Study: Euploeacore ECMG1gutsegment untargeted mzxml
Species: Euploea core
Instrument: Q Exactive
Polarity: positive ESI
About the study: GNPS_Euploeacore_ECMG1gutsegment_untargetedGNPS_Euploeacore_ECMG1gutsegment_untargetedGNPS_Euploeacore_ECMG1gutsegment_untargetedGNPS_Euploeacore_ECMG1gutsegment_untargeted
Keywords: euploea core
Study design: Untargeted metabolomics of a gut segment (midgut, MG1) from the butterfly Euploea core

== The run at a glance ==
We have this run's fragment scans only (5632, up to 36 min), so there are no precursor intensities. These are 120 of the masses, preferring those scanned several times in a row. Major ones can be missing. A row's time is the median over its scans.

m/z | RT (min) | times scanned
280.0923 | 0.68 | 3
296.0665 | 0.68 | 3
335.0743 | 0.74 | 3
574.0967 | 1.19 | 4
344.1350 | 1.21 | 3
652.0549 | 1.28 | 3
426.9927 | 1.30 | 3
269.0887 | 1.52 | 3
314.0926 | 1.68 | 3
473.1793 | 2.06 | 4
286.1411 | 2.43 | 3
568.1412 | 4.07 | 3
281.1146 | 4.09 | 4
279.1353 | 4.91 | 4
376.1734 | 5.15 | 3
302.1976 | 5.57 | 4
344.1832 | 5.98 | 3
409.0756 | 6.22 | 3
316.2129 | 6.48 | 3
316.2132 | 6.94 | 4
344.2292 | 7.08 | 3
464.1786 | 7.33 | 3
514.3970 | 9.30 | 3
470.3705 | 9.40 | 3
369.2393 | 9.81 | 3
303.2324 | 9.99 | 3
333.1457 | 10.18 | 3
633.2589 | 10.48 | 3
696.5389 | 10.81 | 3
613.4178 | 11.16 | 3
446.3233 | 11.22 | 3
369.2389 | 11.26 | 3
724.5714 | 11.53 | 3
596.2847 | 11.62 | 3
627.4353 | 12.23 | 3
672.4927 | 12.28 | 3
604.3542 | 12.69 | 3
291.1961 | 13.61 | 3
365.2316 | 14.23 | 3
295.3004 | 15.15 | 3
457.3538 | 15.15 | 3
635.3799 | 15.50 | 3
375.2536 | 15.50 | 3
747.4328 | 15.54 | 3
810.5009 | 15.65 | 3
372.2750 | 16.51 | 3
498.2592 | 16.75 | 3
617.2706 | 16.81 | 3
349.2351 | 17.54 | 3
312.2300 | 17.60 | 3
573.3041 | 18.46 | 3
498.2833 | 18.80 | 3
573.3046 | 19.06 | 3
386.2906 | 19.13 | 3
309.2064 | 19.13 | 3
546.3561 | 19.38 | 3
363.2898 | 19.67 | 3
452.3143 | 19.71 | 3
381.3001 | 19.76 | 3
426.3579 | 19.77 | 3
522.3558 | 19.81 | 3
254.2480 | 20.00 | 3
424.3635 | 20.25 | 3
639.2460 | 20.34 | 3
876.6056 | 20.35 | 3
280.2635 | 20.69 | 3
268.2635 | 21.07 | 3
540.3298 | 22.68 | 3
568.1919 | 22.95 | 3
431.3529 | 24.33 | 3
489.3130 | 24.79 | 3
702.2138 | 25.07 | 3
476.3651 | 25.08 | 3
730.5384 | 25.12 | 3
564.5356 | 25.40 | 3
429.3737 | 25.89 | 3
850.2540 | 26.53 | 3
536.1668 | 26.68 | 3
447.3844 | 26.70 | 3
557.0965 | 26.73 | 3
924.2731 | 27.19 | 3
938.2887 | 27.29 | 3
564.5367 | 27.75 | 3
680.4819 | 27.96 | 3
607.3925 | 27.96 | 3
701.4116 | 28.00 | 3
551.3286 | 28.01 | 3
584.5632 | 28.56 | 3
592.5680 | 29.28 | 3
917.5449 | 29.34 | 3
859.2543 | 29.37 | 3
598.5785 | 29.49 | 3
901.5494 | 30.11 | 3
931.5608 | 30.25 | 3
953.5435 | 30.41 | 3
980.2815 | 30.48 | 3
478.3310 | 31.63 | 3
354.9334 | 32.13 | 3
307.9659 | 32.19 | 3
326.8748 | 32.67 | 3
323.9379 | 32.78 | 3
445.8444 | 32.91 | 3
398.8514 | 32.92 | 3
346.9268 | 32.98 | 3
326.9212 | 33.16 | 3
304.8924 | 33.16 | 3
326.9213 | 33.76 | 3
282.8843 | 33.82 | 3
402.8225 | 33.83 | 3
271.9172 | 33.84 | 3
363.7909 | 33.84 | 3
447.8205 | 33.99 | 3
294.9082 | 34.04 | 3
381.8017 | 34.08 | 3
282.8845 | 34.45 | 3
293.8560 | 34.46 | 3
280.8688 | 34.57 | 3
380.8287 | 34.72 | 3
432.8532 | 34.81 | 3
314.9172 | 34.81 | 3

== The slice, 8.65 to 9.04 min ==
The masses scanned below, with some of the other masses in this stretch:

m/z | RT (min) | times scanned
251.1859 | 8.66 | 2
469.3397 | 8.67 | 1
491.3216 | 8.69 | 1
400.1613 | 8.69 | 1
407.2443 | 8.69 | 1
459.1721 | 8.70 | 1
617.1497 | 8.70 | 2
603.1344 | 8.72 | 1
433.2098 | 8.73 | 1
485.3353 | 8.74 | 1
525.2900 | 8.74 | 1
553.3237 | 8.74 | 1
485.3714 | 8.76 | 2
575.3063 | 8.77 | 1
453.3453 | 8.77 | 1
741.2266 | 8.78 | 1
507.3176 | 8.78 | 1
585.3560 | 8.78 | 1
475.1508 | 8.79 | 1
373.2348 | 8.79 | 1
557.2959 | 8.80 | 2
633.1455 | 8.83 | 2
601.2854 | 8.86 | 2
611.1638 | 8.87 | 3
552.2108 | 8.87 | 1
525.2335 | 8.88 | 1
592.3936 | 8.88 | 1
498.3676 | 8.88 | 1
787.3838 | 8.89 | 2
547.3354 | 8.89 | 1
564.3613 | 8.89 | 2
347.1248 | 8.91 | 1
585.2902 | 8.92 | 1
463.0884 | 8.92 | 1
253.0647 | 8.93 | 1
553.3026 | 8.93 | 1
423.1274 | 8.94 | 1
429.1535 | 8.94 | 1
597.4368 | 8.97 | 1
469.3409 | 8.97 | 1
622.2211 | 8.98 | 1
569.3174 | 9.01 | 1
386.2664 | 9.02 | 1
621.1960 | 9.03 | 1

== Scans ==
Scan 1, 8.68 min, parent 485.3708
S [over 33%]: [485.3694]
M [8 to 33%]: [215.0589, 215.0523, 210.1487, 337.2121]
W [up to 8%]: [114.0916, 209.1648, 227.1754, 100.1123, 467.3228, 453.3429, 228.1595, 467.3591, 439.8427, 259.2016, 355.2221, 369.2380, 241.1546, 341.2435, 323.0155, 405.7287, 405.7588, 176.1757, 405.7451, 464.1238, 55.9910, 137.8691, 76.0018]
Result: Losses from the precursor: H2O to 467.3591. Fragments with one fitting formula: 114.0916 C6H12NO+, 100.1123 C6H14N+. Formula: undetermined. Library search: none.

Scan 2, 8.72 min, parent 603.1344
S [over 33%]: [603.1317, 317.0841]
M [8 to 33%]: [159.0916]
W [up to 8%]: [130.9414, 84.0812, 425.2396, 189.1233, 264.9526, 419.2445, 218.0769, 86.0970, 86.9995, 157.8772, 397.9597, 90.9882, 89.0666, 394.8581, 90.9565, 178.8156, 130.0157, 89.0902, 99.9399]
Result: Fragments with one fitting formula: 159.0916 C10H11N2+, 86.0970 C5H12N+, 84.0812 C5H10N+. Possible markers: 159.0916 (tryptophan immonium). Formula: undetermined. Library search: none.

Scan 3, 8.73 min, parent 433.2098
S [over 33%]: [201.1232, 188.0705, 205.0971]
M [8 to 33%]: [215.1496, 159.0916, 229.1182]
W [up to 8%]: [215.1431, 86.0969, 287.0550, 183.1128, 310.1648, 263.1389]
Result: Tentatively CCC(C)C(N)C(=O)NC(CC(=O)O)C(=O)NC(Cc1c[nH]c2ccccc12)C(=O)O or a related isomer (C21H28N4O6, [M+H]+).
Peak assignments:
  86.0969 C5H12N+
  159.0916 C10H11N2+
  183.1128 C9H15N2O2+
  188.0705 C11H10NO2+
  201.1232 C9H17N2O3+
  205.0971 C11H13N2O2+
  215.1431 C15H19O+
  215.1496 C9H19N4O2+
  229.1182 C10H17N2O4+
  263.1389 C14H19N2O3+
  287.0550 C15H11O6+
  310.1648 C16H24NO5+

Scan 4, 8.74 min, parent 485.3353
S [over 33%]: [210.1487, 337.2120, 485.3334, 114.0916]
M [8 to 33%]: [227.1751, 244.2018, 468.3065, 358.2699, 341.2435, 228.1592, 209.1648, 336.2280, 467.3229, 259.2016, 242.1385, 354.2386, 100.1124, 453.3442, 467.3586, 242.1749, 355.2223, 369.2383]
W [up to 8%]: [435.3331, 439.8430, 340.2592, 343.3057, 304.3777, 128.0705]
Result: Ion C24H45N4O6+, likely [M+H]+ of C24H44N4O6; structure open.
Peak assignments:
  100.1124 C6H14N+
  114.0916 C6H12NO+
  128.0705 C6H10NO2+
  209.1648 C12H21N2O+
  210.1487 C12H20NO2+
  227.1751 C12H23N2O2+
  228.1592 C12H22NO3+
  242.1385 C12H20NO4+
  242.1749 C13H24NO3+
  244.2018 C12H26N3O2+
  259.2016 C13H27N2O3+
  336.2280 C18H30N3O3+
  337.2120 C18H29N2O4+
  340.2592 C18H34N3O3+
  341.2435 C18H33N2O4+
  343.3057 C18H39N4O2+
  354.2386 C18H32N3O4+
  355.2223 C18H31N2O5+
  358.2699 C18H36N3O4+
  369.2383 C19H33N2O5+
  467.3229 C24H43N4O5+ (loss of H2O)
  468.3065 C24H42N3O6+ (loss of NH3)
  485.3334 C24H45N4O6+ precursor

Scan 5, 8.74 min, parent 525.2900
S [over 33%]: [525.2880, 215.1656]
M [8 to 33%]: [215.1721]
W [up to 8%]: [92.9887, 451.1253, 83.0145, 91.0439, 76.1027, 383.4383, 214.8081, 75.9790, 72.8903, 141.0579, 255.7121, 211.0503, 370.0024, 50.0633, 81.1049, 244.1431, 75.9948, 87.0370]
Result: [M+Na]+ of C22H46O12, probably undecaethylene glycol, OCCOCCOCCOCCOCCOCCOCCOCCOCCOCCOCCO. Class: Organooxygen compounds. Another ion of the same compound would help confirm this.
Peak assignments:
  215.1656 C12H23O3+
  525.2880 C22H46NaO12+ precursor

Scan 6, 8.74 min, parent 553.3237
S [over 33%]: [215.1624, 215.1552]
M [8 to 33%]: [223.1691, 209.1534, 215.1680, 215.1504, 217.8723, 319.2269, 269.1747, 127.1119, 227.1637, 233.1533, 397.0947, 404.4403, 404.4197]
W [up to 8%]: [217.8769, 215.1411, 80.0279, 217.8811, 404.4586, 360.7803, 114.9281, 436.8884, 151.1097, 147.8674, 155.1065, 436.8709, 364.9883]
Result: Tentative composition C25H46N4NaO8+. Another ion of the same compound would help confirm this.
Peak assignments:
  127.1119 C8H15O+
  151.1097 C8H16NaO+
  155.1065 C9H15O2+
  209.1534 C13H21O2+
  215.1411 C13H20NaO+
  215.1504 C9H19N4O2+
  215.1552 C14H19N2+
  215.1680 C15H21N+•
  223.1691 C14H23O2+
  227.1637 C13H23O3+
  233.1533 C15H21O2+
  319.2269 C20H31O3+

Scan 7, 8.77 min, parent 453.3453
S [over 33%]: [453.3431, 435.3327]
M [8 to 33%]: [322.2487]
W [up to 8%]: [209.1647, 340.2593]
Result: Tentatively O=C1CCCCCNC(=O)CCCCCNC(=O)CCCCCNC(=O)CCCCCN1 (C24H44N4O4, [M+H]+).
Possible structures for C24H44N4O4 [M+H]+ (probability):
  O=C1CCCCCNC(=O)CCCCCNC(=O)CCCCCNC(=O)CCCCCN1 (64%)
  none of these (36%)
Peak assignments:
  209.1647 C12H21N2O+
  322.2487 C18H32N3O2+
  340.2593 C18H34N3O3+
  435.3327 C24H43N4O3+ (loss of H2O)
  453.3431 C24H45N4O4+ precursor

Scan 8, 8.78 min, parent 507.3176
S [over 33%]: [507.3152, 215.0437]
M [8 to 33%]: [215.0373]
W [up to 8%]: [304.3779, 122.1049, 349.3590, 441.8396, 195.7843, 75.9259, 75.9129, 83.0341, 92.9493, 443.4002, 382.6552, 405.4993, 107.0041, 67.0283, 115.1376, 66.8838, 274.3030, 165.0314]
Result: Elutes with scan 4, and the two masses fit one molecule, C24H44N4O6, as [M+H]+ there and [M+Na]+ here. The ion is then C24H44N4NaO6+.
Peak assignments:
  67.0283 C3H3N2+
  507.3152 C24H44N4NaO6+ precursor

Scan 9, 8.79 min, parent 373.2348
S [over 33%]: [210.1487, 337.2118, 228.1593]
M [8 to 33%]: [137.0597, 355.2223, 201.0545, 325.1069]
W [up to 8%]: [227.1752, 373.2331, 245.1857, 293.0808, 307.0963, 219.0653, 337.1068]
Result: Tentatively O=C(O)CCCCC(=O)NCCCCCCNC(=O)CCCCC(=O)O (C18H32N2O6, [M+H]+).
Possible structures for C18H32N2O6 [M+H]+ (probability):
  O=C(O)CCCCC(=O)NCCCCCCNC(=O)CCCCC(=O)O (64%)
  CC1(C)OC(=O)N(CCCCCCN2C(=O)OC(C)(C)C2(C)O)C1(C)O (4%)
  none of these (32%)
Peak assignments:
  137.0597 C8H9O2+
  201.0545 C12H9O3+
  210.1487 C12H20NO2+
  227.1752 C12H23N2O2+
  228.1593 C12H22NO3+
  245.1857 C12H25N2O3+
  337.2118 C18H29N2O4+ (loss of 2 H2O)
  355.2223 C18H31N2O5+ (loss of H2O)
  373.2331 C18H33N2O6+ precursor

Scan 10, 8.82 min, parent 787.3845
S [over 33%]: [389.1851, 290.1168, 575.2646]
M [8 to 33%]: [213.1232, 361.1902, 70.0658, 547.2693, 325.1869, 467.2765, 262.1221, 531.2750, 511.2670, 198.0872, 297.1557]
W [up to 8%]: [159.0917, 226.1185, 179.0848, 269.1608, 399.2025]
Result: Tentative composition C37H55N8O9S+.
Peak assignments:
  70.0658 C4H8N+
  159.0917 C10H11N2+
  198.0872 C8H12N3O3+
  213.1232 C10H17N2O3+
  226.1185 C10H16N3O3+

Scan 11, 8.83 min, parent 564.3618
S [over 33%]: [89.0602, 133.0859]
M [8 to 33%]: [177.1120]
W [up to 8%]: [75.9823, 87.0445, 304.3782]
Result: [M+NH4]+ of C24H50O13: dodecaethylene glycol, OCCOCCOCCOCCOCCOCCOCCOCCOCCOCCOCCOCCO.
Possible structures for C24H50O13 [M+NH4]+ (probability):
  dodecaethylene glycol, OCCOCCOCCOCCOCCOCCOCCOCCOCCOCCOCCOCCO (94%)
  none of these (6%)
Peak assignments:
  87.0445 C4H7O2+
  89.0602 C4H9O2+ (*CCOCCO)
  133.0859 C6H13O3+ (*CCOCCOCCO)
  177.1120 C8H17O4+ (*CCOCCOCCOCCO)

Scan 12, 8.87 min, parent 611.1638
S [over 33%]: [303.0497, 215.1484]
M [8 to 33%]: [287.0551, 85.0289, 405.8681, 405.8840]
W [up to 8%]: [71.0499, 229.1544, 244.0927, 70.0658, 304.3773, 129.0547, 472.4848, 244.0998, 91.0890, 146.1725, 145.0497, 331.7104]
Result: Ion formula C27H31O16+; adduct and structure open.
Peak assignments:
  71.0499 C4H7O+
  85.0289 C4H5O2+
  129.0547 C6H9O3+
  145.0497 C6H9O4+
  287.0551 C15H11O6+
  303.0497 C15H11O7+

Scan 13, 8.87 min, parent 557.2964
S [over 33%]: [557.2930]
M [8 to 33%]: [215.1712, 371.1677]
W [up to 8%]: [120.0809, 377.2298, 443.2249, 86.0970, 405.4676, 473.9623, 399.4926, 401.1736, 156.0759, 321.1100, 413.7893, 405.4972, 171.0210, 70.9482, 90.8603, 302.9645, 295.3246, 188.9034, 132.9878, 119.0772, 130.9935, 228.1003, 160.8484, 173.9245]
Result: Fragments with one fitting formula: 120.0809 C8H10N+, 86.0970 C5H12N+. Possible markers: 120.0809 (phenylalanine immonium). Formula: undetermined. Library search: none.

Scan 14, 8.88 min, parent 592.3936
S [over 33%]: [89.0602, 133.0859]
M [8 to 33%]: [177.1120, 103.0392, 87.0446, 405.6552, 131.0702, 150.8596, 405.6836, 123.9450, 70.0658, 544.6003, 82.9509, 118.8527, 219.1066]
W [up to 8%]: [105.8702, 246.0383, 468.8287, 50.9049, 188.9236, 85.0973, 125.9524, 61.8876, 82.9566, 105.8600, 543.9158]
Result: Ion C26H58NO13+, likely [M+NH4]+ of C26H54O13; structure open. Class: Organooxygen compounds.
Possible structures for C26H54O13 [M+NH4]+ (probability):
  CCOCCOCCOCCOCCOCCOCCOCCOCCOCCOCCOCCOCCO (16%)
  OCCOCCOCCOCCOCCOCCCCOCCOCCOCCOCCOCCOCCO (9%)
  none of these (75%)
Peak assignments:
  87.0446 C4H7O2+
  89.0602 C4H9O2+
  103.0392 C4H7O3+
  131.0702 C6H11O3+
  133.0859 C6H13O3+
  177.1120 C8H17O4+

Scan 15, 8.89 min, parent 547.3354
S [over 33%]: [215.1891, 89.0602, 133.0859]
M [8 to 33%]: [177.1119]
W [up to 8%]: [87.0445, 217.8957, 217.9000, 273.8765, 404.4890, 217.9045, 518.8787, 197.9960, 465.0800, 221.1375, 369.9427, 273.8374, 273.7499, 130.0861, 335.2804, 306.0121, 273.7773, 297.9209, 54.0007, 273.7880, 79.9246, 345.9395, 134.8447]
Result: Comes out with scan 11, and together they fit one molecule, C24H50O13, as [M+NH4]+ there and [M+H]+ here. The ion is then C24H51O13+.
Peak assignments:
  87.0445 C4H7O2+
  89.0602 C4H9O2+
  133.0859 C6H13O3+
  177.1119 C8H17O4+
  221.1375 C10H21O5+
  335.2804 C18H39O5+

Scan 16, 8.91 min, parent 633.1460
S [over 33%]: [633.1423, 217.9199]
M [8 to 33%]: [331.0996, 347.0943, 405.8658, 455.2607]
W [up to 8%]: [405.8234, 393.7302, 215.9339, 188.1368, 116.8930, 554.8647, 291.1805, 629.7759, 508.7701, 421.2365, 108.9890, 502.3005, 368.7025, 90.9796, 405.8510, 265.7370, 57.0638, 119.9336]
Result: Tentative composition C27H30NaO16+. This scan alone may not settle the call.

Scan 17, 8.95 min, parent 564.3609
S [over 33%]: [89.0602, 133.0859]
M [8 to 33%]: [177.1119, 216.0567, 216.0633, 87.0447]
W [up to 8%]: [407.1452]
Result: Tentative: dodecaethylene glycol (C24H50O13, [M+NH4]+), OCCOCCOCCOCCOCCOCCOCCOCCOCCOCCOCCOCCO, or a close isomer.
Peak assignments:
  87.0447 C4H7O2+
  89.0602 C4H9O2+
  133.0859 C6H13O3+
  177.1119 C8H17O4+

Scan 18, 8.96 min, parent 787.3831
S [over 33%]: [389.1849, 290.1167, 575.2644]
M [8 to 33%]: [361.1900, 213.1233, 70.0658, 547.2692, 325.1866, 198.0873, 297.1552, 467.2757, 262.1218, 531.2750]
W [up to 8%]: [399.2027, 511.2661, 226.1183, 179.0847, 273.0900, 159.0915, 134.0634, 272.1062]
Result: Tentative composition C37H55N8O9S+.
Peak assignments:
  70.0658 C4H8N+
  134.0634 C5H12NOS+
  159.0915 C10H11N2+
  179.0847 C6H15N2O2S+
  198.0873 C8H12N3O3+
  226.1183 C10H16N3O3+

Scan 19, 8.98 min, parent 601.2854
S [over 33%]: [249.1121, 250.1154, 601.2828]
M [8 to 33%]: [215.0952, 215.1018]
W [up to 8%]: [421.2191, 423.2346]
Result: Tentative composition C27H46NaO13+.

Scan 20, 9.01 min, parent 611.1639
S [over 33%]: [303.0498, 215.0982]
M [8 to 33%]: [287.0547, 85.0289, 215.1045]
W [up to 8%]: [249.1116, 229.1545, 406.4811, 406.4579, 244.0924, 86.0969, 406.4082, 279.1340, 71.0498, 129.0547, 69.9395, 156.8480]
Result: Ion formula C27H31O16+; adduct and structure open.
Peak assignments:
  71.0498 C4H7O+
  85.0289 C4H5O2+
  129.0547 C6H9O3+
  249.1116 C14H17O4+
  287.0547 C15H11O6+
  303.0498 C15H11O7+

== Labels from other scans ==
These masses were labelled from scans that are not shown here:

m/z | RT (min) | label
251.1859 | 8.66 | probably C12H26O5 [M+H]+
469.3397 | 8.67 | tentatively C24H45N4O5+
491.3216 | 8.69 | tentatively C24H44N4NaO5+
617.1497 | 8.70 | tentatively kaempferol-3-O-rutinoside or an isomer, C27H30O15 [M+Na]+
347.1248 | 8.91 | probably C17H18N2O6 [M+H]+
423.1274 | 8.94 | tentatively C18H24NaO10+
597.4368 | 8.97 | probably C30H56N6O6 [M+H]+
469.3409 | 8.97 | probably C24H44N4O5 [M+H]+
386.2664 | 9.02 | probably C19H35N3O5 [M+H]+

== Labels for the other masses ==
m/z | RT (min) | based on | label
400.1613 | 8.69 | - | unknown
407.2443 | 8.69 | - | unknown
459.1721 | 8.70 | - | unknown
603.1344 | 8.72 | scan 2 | unknown
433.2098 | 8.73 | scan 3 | tentatively CCC(C)C(N)C(=O)NC(CC(=O)O)C(=O)NC(Cc1c[nH]c2ccccc12)C(=O)O or an isomer, C21H28N4O6 [M+H]+
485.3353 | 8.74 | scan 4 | probably C24H44N4O6 [M+H]+
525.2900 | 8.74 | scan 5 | likely undecaethylene glycol, C22H46O12 [M+Na]+, usually a lab contaminant
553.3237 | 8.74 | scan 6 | tentatively C25H46N4NaO8+
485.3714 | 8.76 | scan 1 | unknown
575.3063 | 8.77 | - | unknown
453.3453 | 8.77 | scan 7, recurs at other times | tentatively O=C1CCCCCNC(=O)CCCCCNC(=O)CCCCCNC(=O)CCCCCN1, C24H44N4O4 [M+H]+, usually a lab contaminant (perhaps background, or a peak's tail)
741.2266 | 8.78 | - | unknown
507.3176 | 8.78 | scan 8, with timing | probably [M+Na]+ of the molecule that gives 485.3353 (C24H44N4O6)
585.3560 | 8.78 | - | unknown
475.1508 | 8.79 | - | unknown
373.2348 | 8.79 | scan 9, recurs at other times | tentatively O=C(O)CCCCC(=O)NCCCCCCNC(=O)CCCCC(=O)O, C18H32N2O6 [M+H]+, usually a lab contaminant (perhaps background, or a peak's tail)
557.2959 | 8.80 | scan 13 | unknown
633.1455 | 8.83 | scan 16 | tentatively C27H30NaO16+
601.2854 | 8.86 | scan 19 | tentatively C27H46NaO13+
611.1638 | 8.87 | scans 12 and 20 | C27H31O16+
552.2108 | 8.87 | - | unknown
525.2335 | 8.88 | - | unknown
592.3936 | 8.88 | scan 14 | probably C26H54O13 [M+NH4]+
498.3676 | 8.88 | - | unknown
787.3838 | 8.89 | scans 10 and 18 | tentatively C37H55N8O9S+
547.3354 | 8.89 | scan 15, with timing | probably [M+H]+ of the molecule that gives 564.3613 (dodecaethylene glycol), usually a lab contaminant
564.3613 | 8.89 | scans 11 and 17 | dodecaethylene glycol, C24H50O13 [M+NH4]+, usually a lab contaminant
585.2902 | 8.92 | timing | probably [M+K]+ of the molecule that gives 564.3613 (dodecaethylene glycol), usually a lab contaminant
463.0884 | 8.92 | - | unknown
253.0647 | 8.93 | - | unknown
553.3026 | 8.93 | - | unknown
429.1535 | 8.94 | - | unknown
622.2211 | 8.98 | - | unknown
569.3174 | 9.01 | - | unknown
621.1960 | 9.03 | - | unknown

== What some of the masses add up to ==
- At 8.74 min, 2 masses probably come from one molecule, C24H44N4O6: 485.3353 [M+H]+ and 507.3176 [M+Na]+.
- At 8.89 min, 3 masses probably come from one molecule, dodecaethylene glycol (C24H50O13), usually a lab contaminant: 564.3613 [M+NH4]+, 547.3354 [M+H]+ and 585.2902 [M+K]+.